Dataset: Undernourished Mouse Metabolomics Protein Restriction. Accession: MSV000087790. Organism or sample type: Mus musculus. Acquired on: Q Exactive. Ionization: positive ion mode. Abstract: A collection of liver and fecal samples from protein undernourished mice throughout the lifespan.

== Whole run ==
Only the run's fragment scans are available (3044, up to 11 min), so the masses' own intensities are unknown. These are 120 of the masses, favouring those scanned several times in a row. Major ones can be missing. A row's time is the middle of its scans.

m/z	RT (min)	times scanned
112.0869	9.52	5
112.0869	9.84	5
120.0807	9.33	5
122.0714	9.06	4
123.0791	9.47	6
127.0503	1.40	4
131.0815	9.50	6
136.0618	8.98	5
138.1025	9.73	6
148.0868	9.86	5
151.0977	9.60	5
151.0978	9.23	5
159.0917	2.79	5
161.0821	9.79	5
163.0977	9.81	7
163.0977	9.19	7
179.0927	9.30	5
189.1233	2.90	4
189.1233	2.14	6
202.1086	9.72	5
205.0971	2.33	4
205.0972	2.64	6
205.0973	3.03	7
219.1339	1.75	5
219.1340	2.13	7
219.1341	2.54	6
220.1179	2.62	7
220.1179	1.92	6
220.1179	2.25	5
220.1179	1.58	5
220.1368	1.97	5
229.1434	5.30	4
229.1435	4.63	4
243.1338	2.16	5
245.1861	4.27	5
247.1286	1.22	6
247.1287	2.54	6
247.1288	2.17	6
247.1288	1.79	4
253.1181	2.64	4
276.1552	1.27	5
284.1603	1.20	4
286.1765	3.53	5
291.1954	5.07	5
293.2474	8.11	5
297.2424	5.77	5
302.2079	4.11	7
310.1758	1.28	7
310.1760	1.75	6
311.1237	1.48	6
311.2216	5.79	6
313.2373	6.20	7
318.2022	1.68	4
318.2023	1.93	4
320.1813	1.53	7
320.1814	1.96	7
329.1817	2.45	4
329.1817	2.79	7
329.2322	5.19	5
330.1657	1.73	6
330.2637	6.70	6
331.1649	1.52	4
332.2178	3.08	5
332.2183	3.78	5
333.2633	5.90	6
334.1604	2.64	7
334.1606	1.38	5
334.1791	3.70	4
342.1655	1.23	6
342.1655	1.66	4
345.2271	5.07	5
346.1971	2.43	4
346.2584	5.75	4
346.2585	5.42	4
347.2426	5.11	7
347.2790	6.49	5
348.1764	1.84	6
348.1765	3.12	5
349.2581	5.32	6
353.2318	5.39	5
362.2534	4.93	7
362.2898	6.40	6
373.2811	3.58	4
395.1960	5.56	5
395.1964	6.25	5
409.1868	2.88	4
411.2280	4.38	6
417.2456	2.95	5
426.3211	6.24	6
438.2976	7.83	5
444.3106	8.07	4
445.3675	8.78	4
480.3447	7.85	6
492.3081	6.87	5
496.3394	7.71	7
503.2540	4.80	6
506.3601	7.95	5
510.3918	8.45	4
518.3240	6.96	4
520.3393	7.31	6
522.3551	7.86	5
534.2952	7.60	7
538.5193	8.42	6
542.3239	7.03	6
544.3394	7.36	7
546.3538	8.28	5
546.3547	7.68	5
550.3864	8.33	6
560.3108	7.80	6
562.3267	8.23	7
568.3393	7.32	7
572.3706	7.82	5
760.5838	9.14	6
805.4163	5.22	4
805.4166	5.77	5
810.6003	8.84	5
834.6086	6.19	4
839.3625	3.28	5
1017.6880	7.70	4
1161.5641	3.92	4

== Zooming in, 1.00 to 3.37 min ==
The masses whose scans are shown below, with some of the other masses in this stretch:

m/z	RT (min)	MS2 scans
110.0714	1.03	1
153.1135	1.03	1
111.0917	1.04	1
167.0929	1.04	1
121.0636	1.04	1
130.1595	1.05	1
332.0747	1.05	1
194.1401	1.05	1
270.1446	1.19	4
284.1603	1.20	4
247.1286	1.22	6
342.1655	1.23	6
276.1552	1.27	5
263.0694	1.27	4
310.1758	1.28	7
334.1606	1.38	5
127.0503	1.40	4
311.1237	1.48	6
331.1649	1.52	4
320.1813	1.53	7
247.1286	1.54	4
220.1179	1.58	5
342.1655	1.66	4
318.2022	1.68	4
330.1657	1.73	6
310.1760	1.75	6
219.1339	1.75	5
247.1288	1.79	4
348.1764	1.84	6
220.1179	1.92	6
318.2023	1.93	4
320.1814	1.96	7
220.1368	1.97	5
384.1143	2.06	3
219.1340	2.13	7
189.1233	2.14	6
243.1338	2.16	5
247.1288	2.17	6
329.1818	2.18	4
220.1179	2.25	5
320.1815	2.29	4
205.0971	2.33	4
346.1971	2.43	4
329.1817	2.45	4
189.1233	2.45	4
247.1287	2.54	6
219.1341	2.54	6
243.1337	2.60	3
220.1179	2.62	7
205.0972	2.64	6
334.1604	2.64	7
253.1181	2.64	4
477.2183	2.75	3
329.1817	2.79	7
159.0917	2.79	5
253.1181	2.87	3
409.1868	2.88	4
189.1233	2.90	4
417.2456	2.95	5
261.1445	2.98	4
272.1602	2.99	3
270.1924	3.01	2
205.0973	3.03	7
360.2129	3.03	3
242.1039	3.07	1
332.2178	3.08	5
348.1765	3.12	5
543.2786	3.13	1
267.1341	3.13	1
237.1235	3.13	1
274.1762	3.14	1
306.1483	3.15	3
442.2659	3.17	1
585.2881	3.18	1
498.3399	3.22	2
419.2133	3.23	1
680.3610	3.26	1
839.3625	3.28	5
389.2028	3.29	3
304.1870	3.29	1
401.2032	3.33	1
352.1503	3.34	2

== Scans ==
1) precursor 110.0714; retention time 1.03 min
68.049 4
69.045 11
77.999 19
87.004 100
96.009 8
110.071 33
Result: Likely formula C5H7N3 ([M+H]+, ion C5H8N3+). Much of the strong signal is not assigned to this ion.

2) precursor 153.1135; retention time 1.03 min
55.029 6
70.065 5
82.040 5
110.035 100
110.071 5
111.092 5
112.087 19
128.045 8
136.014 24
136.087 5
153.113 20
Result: Best ion formula, uncertain: C7H13N4+.

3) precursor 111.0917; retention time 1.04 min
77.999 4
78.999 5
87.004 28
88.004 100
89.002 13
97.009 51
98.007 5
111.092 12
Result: The ion is C6H11N2+. A better scan would help confirm this. Much of the strong signal is not assigned to this ion.

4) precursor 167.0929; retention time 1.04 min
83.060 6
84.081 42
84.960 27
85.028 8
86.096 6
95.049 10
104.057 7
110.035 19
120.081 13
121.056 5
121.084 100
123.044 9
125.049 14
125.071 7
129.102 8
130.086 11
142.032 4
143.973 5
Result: Best ion formula, uncertain: C7H11N4O+. A better scan would help confirm this.

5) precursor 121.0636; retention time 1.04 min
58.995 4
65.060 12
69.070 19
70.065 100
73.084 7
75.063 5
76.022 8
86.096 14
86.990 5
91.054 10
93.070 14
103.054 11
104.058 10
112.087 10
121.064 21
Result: Small ions: 103.054 C8H7+, 93.070 C7H9+, 91.054 C7H7+, 86.096 C5H12N+, 69.070 C5H9+. No formula scored well. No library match.

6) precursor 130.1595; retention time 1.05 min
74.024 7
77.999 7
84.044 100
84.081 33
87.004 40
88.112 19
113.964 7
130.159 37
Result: The ion is C8H20N+. Much of the strong signal is not assigned to this ion.

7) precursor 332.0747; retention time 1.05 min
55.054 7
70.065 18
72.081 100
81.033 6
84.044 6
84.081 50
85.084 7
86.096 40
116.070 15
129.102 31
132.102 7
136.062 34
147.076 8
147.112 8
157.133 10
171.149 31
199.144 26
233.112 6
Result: Small ions: 147.112 C6H15N2O2+, 147.076 C5H11N2O3+, 136.062 C5H6N5+, 132.102 C6H14NO2+, 129.102 C6H13N2O+, 116.070 C5H10NO2+, 86.096 C5H12N+, 84.081 C5H10N+, 84.044 C4H6NO+, 81.033 C5H5O+, 72.081 C4H10N+, 70.065 C4H8N+, 55.054 C4H7+. Commonly read as 136.062 (protonated adenine), 86.096 (leucine or isoleucine immonium), 84.081 (lysine or pipecolate immonium), though other structures fit. No formula scored well. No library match.

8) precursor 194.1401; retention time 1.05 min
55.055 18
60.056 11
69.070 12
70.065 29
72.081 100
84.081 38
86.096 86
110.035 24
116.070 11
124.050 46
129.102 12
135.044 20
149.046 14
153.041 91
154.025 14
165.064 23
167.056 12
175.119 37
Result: Best ion formula, uncertain: C9H16N5+. A better scan would help confirm this.

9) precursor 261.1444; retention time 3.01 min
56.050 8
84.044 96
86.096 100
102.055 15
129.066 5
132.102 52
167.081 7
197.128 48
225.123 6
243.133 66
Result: Likely formula C11H20N2O5 ([M+H]+, ion C11H21N2O5+). Confidence 0.98.
Annotated peaks:
- 243.133: C11H19N2O4+ loss of H2O
- 225.123: C11H17N2O3+ loss of 2 H2O
- 197.128: C10H17N2O2+ loss of CH2O2 + H2O
- 167.081: C8H11N2O2+
- 132.102: C6H14NO2+ loss of C5H7NO3
- 129.066: C5H9N2O2+ loss of C6H12O3
- 102.055: C4H8NO2+ loss of C7H13NO3
- 86.096: C5H12N+ loss of C6H9NO5
- 84.044: C4H6NO+ loss of C7H15NO4
- 56.050: C3H6N+
Candidates for C11H20N2O5 [M+H]+, with the chance of each:
- glutamylisoleucine, CCC(C)C(NC(=O)C(N)CCC(=O)O)C(=O)O (43%)
- Glu-Leu, CC(C)CC(NC(=O)C(N)CCC(=O)O)C(=O)O (3%)
- gamma-Glu-Ile, CCC(C)C(NC(=O)CCC(N)C(=O)O)C(=O)O (3%)
- other (51%)

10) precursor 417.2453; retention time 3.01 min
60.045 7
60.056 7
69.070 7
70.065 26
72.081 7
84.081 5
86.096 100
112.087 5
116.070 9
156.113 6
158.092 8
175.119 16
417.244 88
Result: Likely formula C17H32N6O6 ([M+H]+, ion C17H33N6O6+). Confidence 1.00. Class: Polypeptides.
Annotated peaks:
- 417.244: precursor
- 175.119: C6H15N4O2+
- 158.092: C6H12N3O2+
- 156.113: C7H14N3O+
- 116.070: C5H10NO2+
- 112.087: C5H10N3+
- 86.096: C5H12N+
- 84.081: C5H10N+
- 72.081: C4H10N+
- 70.065: C4H8N+
- 69.070: C5H9+
- 60.045: C2H6NO+

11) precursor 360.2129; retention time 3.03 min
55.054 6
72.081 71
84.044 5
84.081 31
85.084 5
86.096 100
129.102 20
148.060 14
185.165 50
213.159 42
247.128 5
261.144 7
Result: Likely formula C16H29N3O6 ([M+H]+, ion C16H30N3O6+). Confidence 0.97.
Annotated peaks:
- 261.144: C11H21N2O5+ loss of C5H9NO
- 247.128: C10H19N2O5+ loss of C6H11NO
- 213.159: C11H21N2O2+ loss of C5H9NO4
- 185.165: C10H21N2O+ loss of C6H9NO5
- 148.060: C5H10NO4+
- 129.102: C6H13N2O+
- 86.096: C5H12N+
- 84.081: C5H10N+
- 84.044: C4H6NO+
- 72.081: C4H10N+
- 55.054: C4H7+
Candidates for C16H29N3O6 [M+H]+, with the chance of each:
- Ile-Val-Glu, CCC(C)C(N)C(=O)NC(C(=O)NC(CCC(=O)O)C(=O)O)C(C)C (48%)
- Leu-Val-Glu, CC(C)CC(N)C(=O)NC(C(=O)NC(CCC(=O)O)C(=O)O)C(C)C (6%)
- Val-Ile-Glu, CCC(C)C(NC(=O)C(N)C(C)C)C(=O)NC(CCC(=O)O)C(=O)O (4%)
- other (42%)

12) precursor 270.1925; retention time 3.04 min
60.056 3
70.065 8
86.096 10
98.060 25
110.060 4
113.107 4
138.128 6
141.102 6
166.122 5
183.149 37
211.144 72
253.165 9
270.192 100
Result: Likely formula C12H23N5O2 ([M+H]+, ion C12H24N5O2+). Confidence 1.00.
Annotated peaks:
- 270.192: precursor
- 253.165: C12H21N4O2+ loss of NH3
- 211.144: C11H19N2O2+ loss of CH5N3
- 183.149: C10H19N2O+ loss of C2H5N3O
- 166.122: C10H16NO+ loss of C2H8N4O
- 141.102: C7H13N2O+ loss of C5H11N3O
- 138.128: C9H16N+ loss of C3H8N4O2
- 113.107: C6H13N2+ loss of C6H11N3O2
- 110.060: C6H8NO+ loss of C6H16N4O
- 98.060: C5H8NO+ loss of C7H16N4O
- 86.096: C5H12N+ loss of C7H12N4O2
- 70.065: C4H8N+
Candidates for C12H23N5O2 [M+H]+, with the chance of each:
- cyclo(L-Leu-Arg), CC(C)CC1NC(=O)C(CCCNC(=N)N)NC1=O (44%)
- CCC(C)C1NC(=O)C(CCCNC(=N)N)NC1=O (in silico) (7%)
- other (49%)

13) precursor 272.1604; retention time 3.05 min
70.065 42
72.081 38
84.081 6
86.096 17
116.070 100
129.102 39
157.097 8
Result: The ion is C12H22N3O4+. Confidence 1.00.
Annotated peaks:
- 157.097: C7H13N2O2+ loss of C5H9NO2
- 129.102: C6H13N2O+ loss of C6H9NO3
- 116.070: C5H10NO2+ loss of C7H12N2O2
- 86.096: C5H12N+ loss of C7H10N2O4
- 84.081: C5H10N+ loss of C7H12N2O4
- 72.081: C4H10N+
- 70.065: C4H8N+

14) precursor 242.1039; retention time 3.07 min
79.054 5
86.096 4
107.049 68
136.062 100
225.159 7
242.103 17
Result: Likely formula C12H11N5O ([M+H]+, ion C12H12N5O+). Confidence 0.99.
Annotated peaks:
- 242.103: precursor
- 136.062: C5H6N5+ loss of C7H6O
- 107.049: C7H7O+ loss of C5H5N5
- 79.054: C6H7+ loss of C6H5N5O

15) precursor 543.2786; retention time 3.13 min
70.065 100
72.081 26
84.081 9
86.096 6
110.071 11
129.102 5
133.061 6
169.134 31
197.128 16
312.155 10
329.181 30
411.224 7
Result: Likely formula C23H38N6O9 ([M+H]+, ion C23H39N6O9+). Confidence 0.99.
Annotated peaks:
- 411.224: C19H31N4O6+ loss of C4H8N2O3
- 312.155: C14H22N3O5+
- 197.128: C10H17N2O2+
- 169.134: C9H17N2O+
- 133.061: C4H9N2O3+
- 129.102: C6H13N2O+
- 110.071: C5H8N3+
- 86.096: C5H12N+
- 84.081: C5H10N+
- 72.081: C4H10N+
- 70.065: C4H8N+
Candidates for C23H38N6O9 [M+H]+, with the chance of each:
- CC(C)C(N)C(=O)NC(CC(=O)O)C(=O)N1CCCC1C(=O)NC(C(=O)NC(CC(N)=O)C(=O)O)C(C)C (in silico) (15%)
- other (85%)

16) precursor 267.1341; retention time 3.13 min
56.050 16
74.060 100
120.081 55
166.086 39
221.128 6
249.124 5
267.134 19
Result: C13H18N2O4, seen as [M+H]+. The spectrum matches H-Thr-Phe-OH, CC(O)C(N)C(=O)NC(Cc1ccccc1)C(=O)O (MSI level 2). A positional isomer or stereoisomer could give the same spectrum.
Annotated peaks:
- 267.134: precursor
- 249.124: C13H17N2O3+ loss of H2O
- 221.128: C12H17N2O2+ loss of CH2O2
- 166.086: C9H12NO2+ from *NC(Cc1ccccc1)C(=O)O
- 120.081: C8H10N+ phenylalanine immonium
- 74.060: C3H8NO+ loss of C10H11NO3
- 56.050: C3H6N+

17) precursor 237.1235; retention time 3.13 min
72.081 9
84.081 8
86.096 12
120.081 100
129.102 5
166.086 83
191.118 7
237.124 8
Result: Likely formula C12H16N2O3 ([M+H]+, ion C12H17N2O3+). Confidence 0.99.
Annotated peaks:
- 237.124: precursor
- 191.118: C11H15N2O+ loss of CH2O2
- 166.086: C9H12NO2+ loss of C3H5NO
- 129.102: C6H13N2O+ loss of C6H4O2
- 120.081: C8H10N+ loss of C4H7NO3
- 86.096: C5H12N+ loss of C7H5NO3
- 84.081: C5H10N+ loss of C7H7NO3
- 72.081: C4H10N+ loss of C8H7NO3
Candidates for C12H16N2O3 [M+H]+, with the chance of each:
- Ala-phe, CC(N)C(=O)NC(Cc1ccccc1)C(=O)O (30%)
- other (70%)

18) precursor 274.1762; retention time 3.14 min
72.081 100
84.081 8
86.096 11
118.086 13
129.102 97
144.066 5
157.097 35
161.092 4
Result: Likely formula C12H23N3O4 ([M+H]+, ion C12H24N3O4+). Confidence 0.98.
Annotated peaks:
- 161.092: C6H13N2O3+ loss of C6H11NO
- 157.097: C7H13N2O2+ loss of C5H11NO2
- 144.066: C6H10NO3+ loss of C6H14N2O
- 129.102: C6H13N2O+ loss of C6H11NO3
- 118.086: C5H12NO2+ loss of C7H12N2O2
- 86.096: C5H12N+ loss of C7H12N2O4
- 84.081: C5H10N+ loss of C7H14N2O4
- 72.081: C4H10N+
Candidates for C12H23N3O4 [M+H]+, with the chance of each:
- Gly-Val-Val, CC(C)C(NC(=O)C(NC(=O)CN)C(C)C)C(=O)O (45%)
- Val-Gly-Val, CC(C)C(N)C(=O)NCC(=O)NC(C(=O)O)C(C)C (5%)
- other (50%)

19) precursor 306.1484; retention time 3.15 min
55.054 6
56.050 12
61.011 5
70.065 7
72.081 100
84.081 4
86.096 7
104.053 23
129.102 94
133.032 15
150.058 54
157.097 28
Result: Likely formula C12H23N3O4S ([M+H]+, ion C12H24N3O4S+). Confidence 1.00. Class: Carboxylic acids and derivatives.
Annotated peaks:
- 157.097: C7H13N2O2+ loss of C5H11NO2S
- 150.058: C5H12NO2S+ loss of C7H12N2O2
- 133.032: C5H9O2S+ loss of C7H15N3O2
- 129.102: C6H13N2O+ loss of C6H11NO3S
- 104.053: C4H10NS+
- 86.096: C5H12N+
- 84.081: C5H10N+
- 72.081: C4H10N+
- 70.065: C4H8N+
- 61.011: C2H5S+
- 56.050: C3H6N+
- 55.054: C4H7+
Candidates for C12H23N3O4S [M+H]+, with the chance of each:
- Val-Gly-Met, CSCCC(NC(=O)CNC(=O)C(N)C(C)C)C(=O)O (23%)
- Gly-Val-Met, CSCCC(NC(=O)C(NC(=O)CN)C(C)C)C(=O)O (10%)
- other (67%)

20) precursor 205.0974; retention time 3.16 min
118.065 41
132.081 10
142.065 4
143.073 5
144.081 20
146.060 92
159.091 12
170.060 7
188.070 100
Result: Level 2: Tryptophan | C11H12N2O2 | [M+H]+ | NC(Cc1c[nH]c2ccccc12)C(=O)O.
Annotated peaks:
- 188.070: C11H10NO2+ loss of NH3
- 170.060: C11H8NO+ loss of H2O + NH3
- 159.091: C10H11N2+ tryptophan immonium
- 146.060: C9H8NO+ loss of C2H5NO
- 144.081: C10H10N+ loss of CH3NO2
- 142.065: C10H8N+ loss of CH5NO2
- 132.081: C9H10N+ from *Cc1c[nH]c2ccccc12
- 118.065: C8H8N+ from *c1c[nH]c2ccccc12

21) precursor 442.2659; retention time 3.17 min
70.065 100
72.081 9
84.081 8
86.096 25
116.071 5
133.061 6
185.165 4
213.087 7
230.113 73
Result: Likely formula C20H35N5O6 ([M+H]+, ion C20H36N5O6+). Confidence 0.99.
Annotated peaks:
- 230.113: C9H16N3O4+
- 213.087: C9H13N2O4+
- 185.165: C10H21N2O+
- 133.061: C4H9N2O3+
- 116.071: C5H10NO2+
- 86.096: C5H12N+
- 84.081: C5H10N+
- 72.081: C4H10N+
- 70.065: C4H8N+
Candidates for C20H35N5O6 [M+H]+, with the chance of each:
- CC(C)CC(N)C(=O)NC(C(=O)N1CCCC1C(=O)NC(CC(N)=O)C(=O)O)C(C)C (in silico) (7%)
- CCC(C)C(N)C(=O)NC(C(=O)N1CCCC1C(=O)NC(CC(N)=O)C(=O)O)C(C)C (in silico) (4%)
- other (89%)

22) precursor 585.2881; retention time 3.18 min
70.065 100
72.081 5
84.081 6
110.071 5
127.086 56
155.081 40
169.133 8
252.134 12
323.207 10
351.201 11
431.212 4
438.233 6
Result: Likely formula C25H40N6O10 ([M+H]+, ion C25H41N6O10+). Confidence 0.96.
Annotated peaks:
- 431.212: C18H31N4O8+ loss of C7H10N2O2
- 252.134: C12H18N3O3+
- 169.133: C9H17N2O+
- 155.081: C7H11N2O2+
- 127.086: C6H11N2O+
- 110.071: C5H8N3+
- 84.081: C5H10N+
- 72.081: C4H10N+
- 70.065: C4H8N+
Candidates for C25H40N6O10 [M+H]+, with the chance of each:
- CC(C)C(NC(=O)C1CCCN1C(=O)C1CCCN1C(=O)CN)C(=O)NC(CO)C(=O)NC(CCC(=O)O)C(=O)O (in silico) (21%)
- other (79%)

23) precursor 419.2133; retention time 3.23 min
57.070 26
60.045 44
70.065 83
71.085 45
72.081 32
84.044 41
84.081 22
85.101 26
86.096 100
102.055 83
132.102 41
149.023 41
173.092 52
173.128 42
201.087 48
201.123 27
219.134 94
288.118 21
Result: Likely formula C17H30N4O8 ([M+H]+, ion C17H31N4O8+). Confidence 1.00.
Annotated peaks:
- 288.118: C11H18N3O6+ loss of C6H13NO2
- 219.134: C9H19N2O4+
- 201.123: C9H17N2O3+
- 201.087: C8H13N2O4+
- 173.128: C8H17N2O2+
- 173.092: C7H13N2O3+
- 149.023: C8H5O3+
- 132.102: C6H14NO2+
- 102.055: C4H8NO2+
- 86.096: C5H12N+
- 85.101: C6H13+
- 84.081: C5H10N+
- 84.044: C4H6NO+
- 72.081: C4H10N+
- 71.085: C5H11+
- 70.065: C4H8N+
- 60.045: C2H6NO+
- 57.070: C4H9+
Candidates for C17H30N4O8 [M+H]+, with the chance of each:
- CCC(C)C(NC(=O)C(CO)NC(=O)C(CCC(=O)O)NC(=O)C(C)N)C(=O)O (in silico) (9%)
- CC(C)CC(NC(=O)C(CO)NC(=O)C(CCC(=O)O)NC(=O)C(C)N)C(=O)O (in silico) (4%)
- other (87%)

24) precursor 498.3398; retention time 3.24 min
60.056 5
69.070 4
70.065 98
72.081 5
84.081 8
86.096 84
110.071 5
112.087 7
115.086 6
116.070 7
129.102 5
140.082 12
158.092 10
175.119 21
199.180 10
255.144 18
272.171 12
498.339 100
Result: The ion is C23H44N7O5+. Confidence 1.00.
Annotated peaks:
- 498.339: precursor
- 272.171: C11H22N5O3+
- 255.144: C11H19N4O3+
- 199.180: C11H23N2O+
- 175.119: C6H15N4O2+
- 158.092: C6H12N3O2+
- 140.082: C6H10N3O+
- 129.102: C6H13N2O+
- 116.070: C5H10NO2+
- 115.086: C5H11N2O+
- 112.087: C5H10N3+
- 110.071: C5H8N3+
- 86.096: C5H12N+
- 84.081: C5H10N+
- 72.081: C4H10N+
- 70.065: C4H8N+
- 69.070: C5H9+

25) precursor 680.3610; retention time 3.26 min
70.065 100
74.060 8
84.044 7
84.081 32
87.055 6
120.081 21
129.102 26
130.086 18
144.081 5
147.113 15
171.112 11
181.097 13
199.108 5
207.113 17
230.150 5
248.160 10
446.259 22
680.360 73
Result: Likely formula C31H49N7O10 ([M+H]+, ion C31H50N7O10+). Confidence 0.97.
Annotated peaks:
- 680.360: precursor
- 446.259: C19H36N5O7+
- 248.160: C10H22N3O4+
- 230.150: C10H20N3O3+
- 207.113: C11H15N2O2+
- 199.108: C9H15N2O3+
- 181.097: C9H13N2O2+
- 171.112: C8H15N2O2+
- 147.113: C6H15N2O2+
- 144.081: C10H10N+
- 130.086: C6H12NO2+
- 129.102: C6H13N2O+
- 120.081: C8H10N+
- 87.055: C3H7N2O+
- 84.081: C5H10N+
- 84.044: C4H6NO+
- 74.060: C3H8NO+
- 70.065: C4H8N+
Candidates for C31H49N7O10 [M+H]+, with the chance of each:
- CC(O)C(NC(=O)C(NC(=O)C1CCCN1C(=O)C(Cc1ccccc1)NC(=O)C(N)CO)C(C)O)C(=O)NC(CCCCN)C(=O)O (in silico) (19%)
- other (81%)

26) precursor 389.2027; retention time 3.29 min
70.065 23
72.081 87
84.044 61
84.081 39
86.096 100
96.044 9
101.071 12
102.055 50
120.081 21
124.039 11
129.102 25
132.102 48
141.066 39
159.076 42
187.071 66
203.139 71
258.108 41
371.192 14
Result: Likely formula C16H28N4O7 ([M+H]+, ion C16H29N4O7+). Confidence 0.98.
Annotated peaks:
- 371.192: C16H27N4O6+ loss of H2O
- 258.108: C10H16N3O5+ loss of C6H13NO2
- 203.139: C9H19N2O3+ loss of C7H10N2O4
- 187.071: C7H11N2O4+
- 159.076: C6H11N2O3+
- 141.066: C6H9N2O2+
- 132.102: C6H14NO2+
- 129.102: C6H13N2O+
- 124.039: C6H6NO2+
- 120.081: C8H10N+
- 102.055: C4H8NO2+
- 101.071: C4H9N2O+
- 96.044: C5H6NO+
- 86.096: C5H12N+
- 84.081: C5H10N+
- 84.044: C4H6NO+
- 72.081: C4H10N+
- 70.065: C4H8N+

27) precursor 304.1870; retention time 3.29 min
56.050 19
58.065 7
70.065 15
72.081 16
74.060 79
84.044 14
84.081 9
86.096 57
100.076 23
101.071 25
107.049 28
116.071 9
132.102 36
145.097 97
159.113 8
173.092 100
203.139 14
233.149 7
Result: Likely formula C13H25N3O5 ([M+H]+, ion C13H26N3O5+). Confidence 1.00.
Annotated peaks:
- 233.149: C10H21N2O4+ loss of C3H5NO
- 203.139: C9H19N2O3+ loss of C4H7NO2
- 173.092: C7H13N2O3+ loss of C6H13NO2
- 159.113: C7H15N2O2+ loss of C6H11NO3
- 145.097: C6H13N2O2+ loss of C7H13NO3
- 132.102: C6H14NO2+ loss of C7H12N2O3
- 116.071: C5H10NO2+ loss of C8H16N2O3
- 107.049: C7H7O+
- 101.071: C4H9N2O+
- 100.076: C5H10NO+
- 86.096: C5H12N+
- 84.081: C5H10N+
- 84.044: C4H6NO+
- 74.060: C3H8NO+
- 72.081: C4H10N+
- 70.065: C4H8N+
- 58.065: C3H8N+
- 56.050: C3H6N+
Candidates for C13H25N3O5 [M+H]+, with the chance of each:
- Thr-Ala-Ile, CCC(C)C(NC(=O)C(C)NC(=O)C(N)C(C)O)C(=O)O (26%)
- Thr-Ala-Leu, CC(C)CC(NC(=O)C(C)NC(=O)C(N)C(C)O)C(=O)O (9%)
- other (65%)

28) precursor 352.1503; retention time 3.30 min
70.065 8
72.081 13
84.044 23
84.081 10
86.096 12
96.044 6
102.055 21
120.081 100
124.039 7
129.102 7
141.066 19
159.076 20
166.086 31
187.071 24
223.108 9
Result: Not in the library, but it fragments like Glu-Val-Phe (CC(C)C(NC(=O)C(N)CCC(=O)O)C(=O)NC(Cc1ccccc1)C(=O)O) offset by -42.0470 = -C3H6. Likely C16H21N3O6, observed as [M+H]+. The scaffold is a hypothesis.
Annotated peaks:
- 223.108: C11H15N2O3+ loss of C5H7NO3
- 187.071: C7H11N2O4+ loss of C9H11NO2
- 166.086: C9H12NO2+ loss of C7H10N2O4
- 159.076: C6H11N2O3+ loss of C10H11NO3
- 141.066: C6H9N2O2+
- 129.102: C6H13N2O+
- 124.039: C6H6NO2+
- 120.081: C8H10N+
- 102.055: C4H8NO2+
- 96.044: C5H6NO+
- 86.096: C5H12N+
- 84.081: C5H10N+
- 84.044: C4H6NO+
- 72.081: C4H10N+
- 70.065: C4H8N+

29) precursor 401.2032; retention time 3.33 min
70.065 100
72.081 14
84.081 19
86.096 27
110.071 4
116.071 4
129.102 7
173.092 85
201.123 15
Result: Likely formula C17H28N4O7 ([M+H]+, ion C17H29N4O7+). Confidence 0.99.
Annotated peaks:
- 201.123: C9H17N2O3+
- 173.092: C7H13N2O3+
- 129.102: C6H13N2O+
- 116.071: C5H10NO2+
- 110.071: C5H8N3+
- 86.096: C5H12N+
- 84.081: C5H10N+
- 72.081: C4H10N+
- 70.065: C4H8N+
Candidates for C17H28N4O7 [M+H]+, with the chance of each:
- CC(C)CC(N)C(=O)NC(CC(=O)O)C(=O)N1CCCC1C(=O)NCC(=O)O (in silico) (5%)
- CC(C)CC(NC(=O)C(N)CC(=O)O)C(=O)N1CCCC1C(=O)NCC(=O)O (in silico) (4%)
- CCC(C)C(NC(=O)C(N)CC(=O)O)C(=O)N1CCCC1C(=O)NCC(=O)O (in silico) (3%)
- other (88%)

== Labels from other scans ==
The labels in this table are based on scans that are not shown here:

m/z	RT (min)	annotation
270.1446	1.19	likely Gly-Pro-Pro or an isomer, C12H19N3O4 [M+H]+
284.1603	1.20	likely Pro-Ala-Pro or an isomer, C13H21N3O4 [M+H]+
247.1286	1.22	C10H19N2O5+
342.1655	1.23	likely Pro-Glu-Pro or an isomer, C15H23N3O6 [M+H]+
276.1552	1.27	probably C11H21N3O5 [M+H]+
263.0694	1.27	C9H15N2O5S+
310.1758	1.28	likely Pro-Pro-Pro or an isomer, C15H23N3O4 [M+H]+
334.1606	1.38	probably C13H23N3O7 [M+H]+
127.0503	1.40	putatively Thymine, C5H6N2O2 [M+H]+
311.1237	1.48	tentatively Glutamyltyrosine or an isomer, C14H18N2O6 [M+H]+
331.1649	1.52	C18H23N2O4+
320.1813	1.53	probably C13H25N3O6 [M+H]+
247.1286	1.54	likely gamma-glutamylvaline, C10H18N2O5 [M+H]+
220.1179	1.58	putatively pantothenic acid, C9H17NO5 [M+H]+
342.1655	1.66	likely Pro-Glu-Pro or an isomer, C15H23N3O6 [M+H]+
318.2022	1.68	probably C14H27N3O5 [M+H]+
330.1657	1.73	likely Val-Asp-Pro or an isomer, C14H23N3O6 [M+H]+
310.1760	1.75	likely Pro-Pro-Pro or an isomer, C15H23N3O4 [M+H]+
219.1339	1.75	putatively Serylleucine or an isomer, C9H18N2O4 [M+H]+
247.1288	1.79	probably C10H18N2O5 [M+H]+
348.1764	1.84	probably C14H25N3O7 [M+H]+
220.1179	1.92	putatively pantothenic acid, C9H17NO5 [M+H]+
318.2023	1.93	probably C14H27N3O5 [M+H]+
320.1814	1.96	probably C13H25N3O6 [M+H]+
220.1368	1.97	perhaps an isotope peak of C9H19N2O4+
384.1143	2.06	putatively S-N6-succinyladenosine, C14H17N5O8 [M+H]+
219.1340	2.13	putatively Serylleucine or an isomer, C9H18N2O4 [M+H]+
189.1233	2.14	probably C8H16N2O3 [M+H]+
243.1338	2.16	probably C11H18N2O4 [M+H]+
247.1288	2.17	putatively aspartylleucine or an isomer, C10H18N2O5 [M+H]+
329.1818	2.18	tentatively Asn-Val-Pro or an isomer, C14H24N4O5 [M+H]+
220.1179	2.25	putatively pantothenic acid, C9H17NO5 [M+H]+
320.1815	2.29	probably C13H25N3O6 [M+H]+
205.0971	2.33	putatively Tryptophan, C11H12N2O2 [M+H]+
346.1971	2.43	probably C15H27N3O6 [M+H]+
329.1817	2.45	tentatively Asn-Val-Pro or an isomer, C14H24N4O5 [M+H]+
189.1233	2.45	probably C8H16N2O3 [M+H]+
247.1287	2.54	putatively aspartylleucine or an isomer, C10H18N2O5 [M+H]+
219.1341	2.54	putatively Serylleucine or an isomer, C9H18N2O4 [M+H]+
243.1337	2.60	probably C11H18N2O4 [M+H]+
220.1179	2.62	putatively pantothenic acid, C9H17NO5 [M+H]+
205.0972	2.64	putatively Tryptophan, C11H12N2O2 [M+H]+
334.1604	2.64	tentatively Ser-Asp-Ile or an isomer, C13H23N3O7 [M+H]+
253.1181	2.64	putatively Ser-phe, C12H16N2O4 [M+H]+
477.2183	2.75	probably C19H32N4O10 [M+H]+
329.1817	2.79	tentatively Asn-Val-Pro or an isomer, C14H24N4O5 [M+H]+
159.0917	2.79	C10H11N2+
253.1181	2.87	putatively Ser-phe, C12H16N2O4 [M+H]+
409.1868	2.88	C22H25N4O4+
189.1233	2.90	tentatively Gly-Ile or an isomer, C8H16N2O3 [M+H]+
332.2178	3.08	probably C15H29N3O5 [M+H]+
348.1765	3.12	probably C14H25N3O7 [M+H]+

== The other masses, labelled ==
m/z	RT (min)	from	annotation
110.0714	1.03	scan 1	probably C5H7N3 [M+H]+ (the spectrum may be mixed)
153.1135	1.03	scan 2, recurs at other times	tentatively C7H13N4+ (perhaps background, or a peak's tail)
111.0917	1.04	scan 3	probably C6H11N2+ (the spectrum may be mixed)
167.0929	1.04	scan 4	tentatively C7H11N4O+
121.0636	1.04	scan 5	unknown
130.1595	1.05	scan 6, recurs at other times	probably C8H20N+ (the spectrum may be mixed) (perhaps background, or a peak's tail)
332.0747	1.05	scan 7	unknown
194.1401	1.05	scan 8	tentatively C9H16N5+
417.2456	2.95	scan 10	probably C17H32N6O6 [M+H]+
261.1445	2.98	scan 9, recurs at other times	probably C11H20N2O5 [M+H]+ (perhaps background, or a peak's tail)
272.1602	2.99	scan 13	C12H22N3O4+
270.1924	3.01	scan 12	probably C12H23N5O2 [M+H]+
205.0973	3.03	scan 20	putatively Tryptophan, C11H12N2O2 [M+H]+
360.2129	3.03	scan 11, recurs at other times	probably C16H29N3O6 [M+H]+ (perhaps background, or a peak's tail)
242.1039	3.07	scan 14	probably C12H11N5O [M+H]+
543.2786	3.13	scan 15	probably C23H38N6O9 [M+H]+
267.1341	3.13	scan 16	putatively H-Thr-Phe-OH, C13H18N2O4 [M+H]+
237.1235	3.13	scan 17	probably C12H16N2O3 [M+H]+
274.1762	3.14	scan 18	probably C12H23N3O4 [M+H]+
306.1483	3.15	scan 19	probably C12H23N3O4S [M+H]+
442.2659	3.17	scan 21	probably C20H35N5O6 [M+H]+
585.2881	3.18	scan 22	probably C25H40N6O10 [M+H]+
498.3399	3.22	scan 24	C23H44N7O5+
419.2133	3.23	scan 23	probably C17H30N4O8 [M+H]+
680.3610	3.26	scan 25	probably C31H49N7O10 [M+H]+
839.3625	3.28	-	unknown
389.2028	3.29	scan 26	probably C16H28N4O7 [M+H]+
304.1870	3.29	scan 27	probably C13H25N3O5 [M+H]+
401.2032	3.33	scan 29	probably C17H28N4O7 [M+H]+
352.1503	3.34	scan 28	probably C16H21N3O6 [M+H]+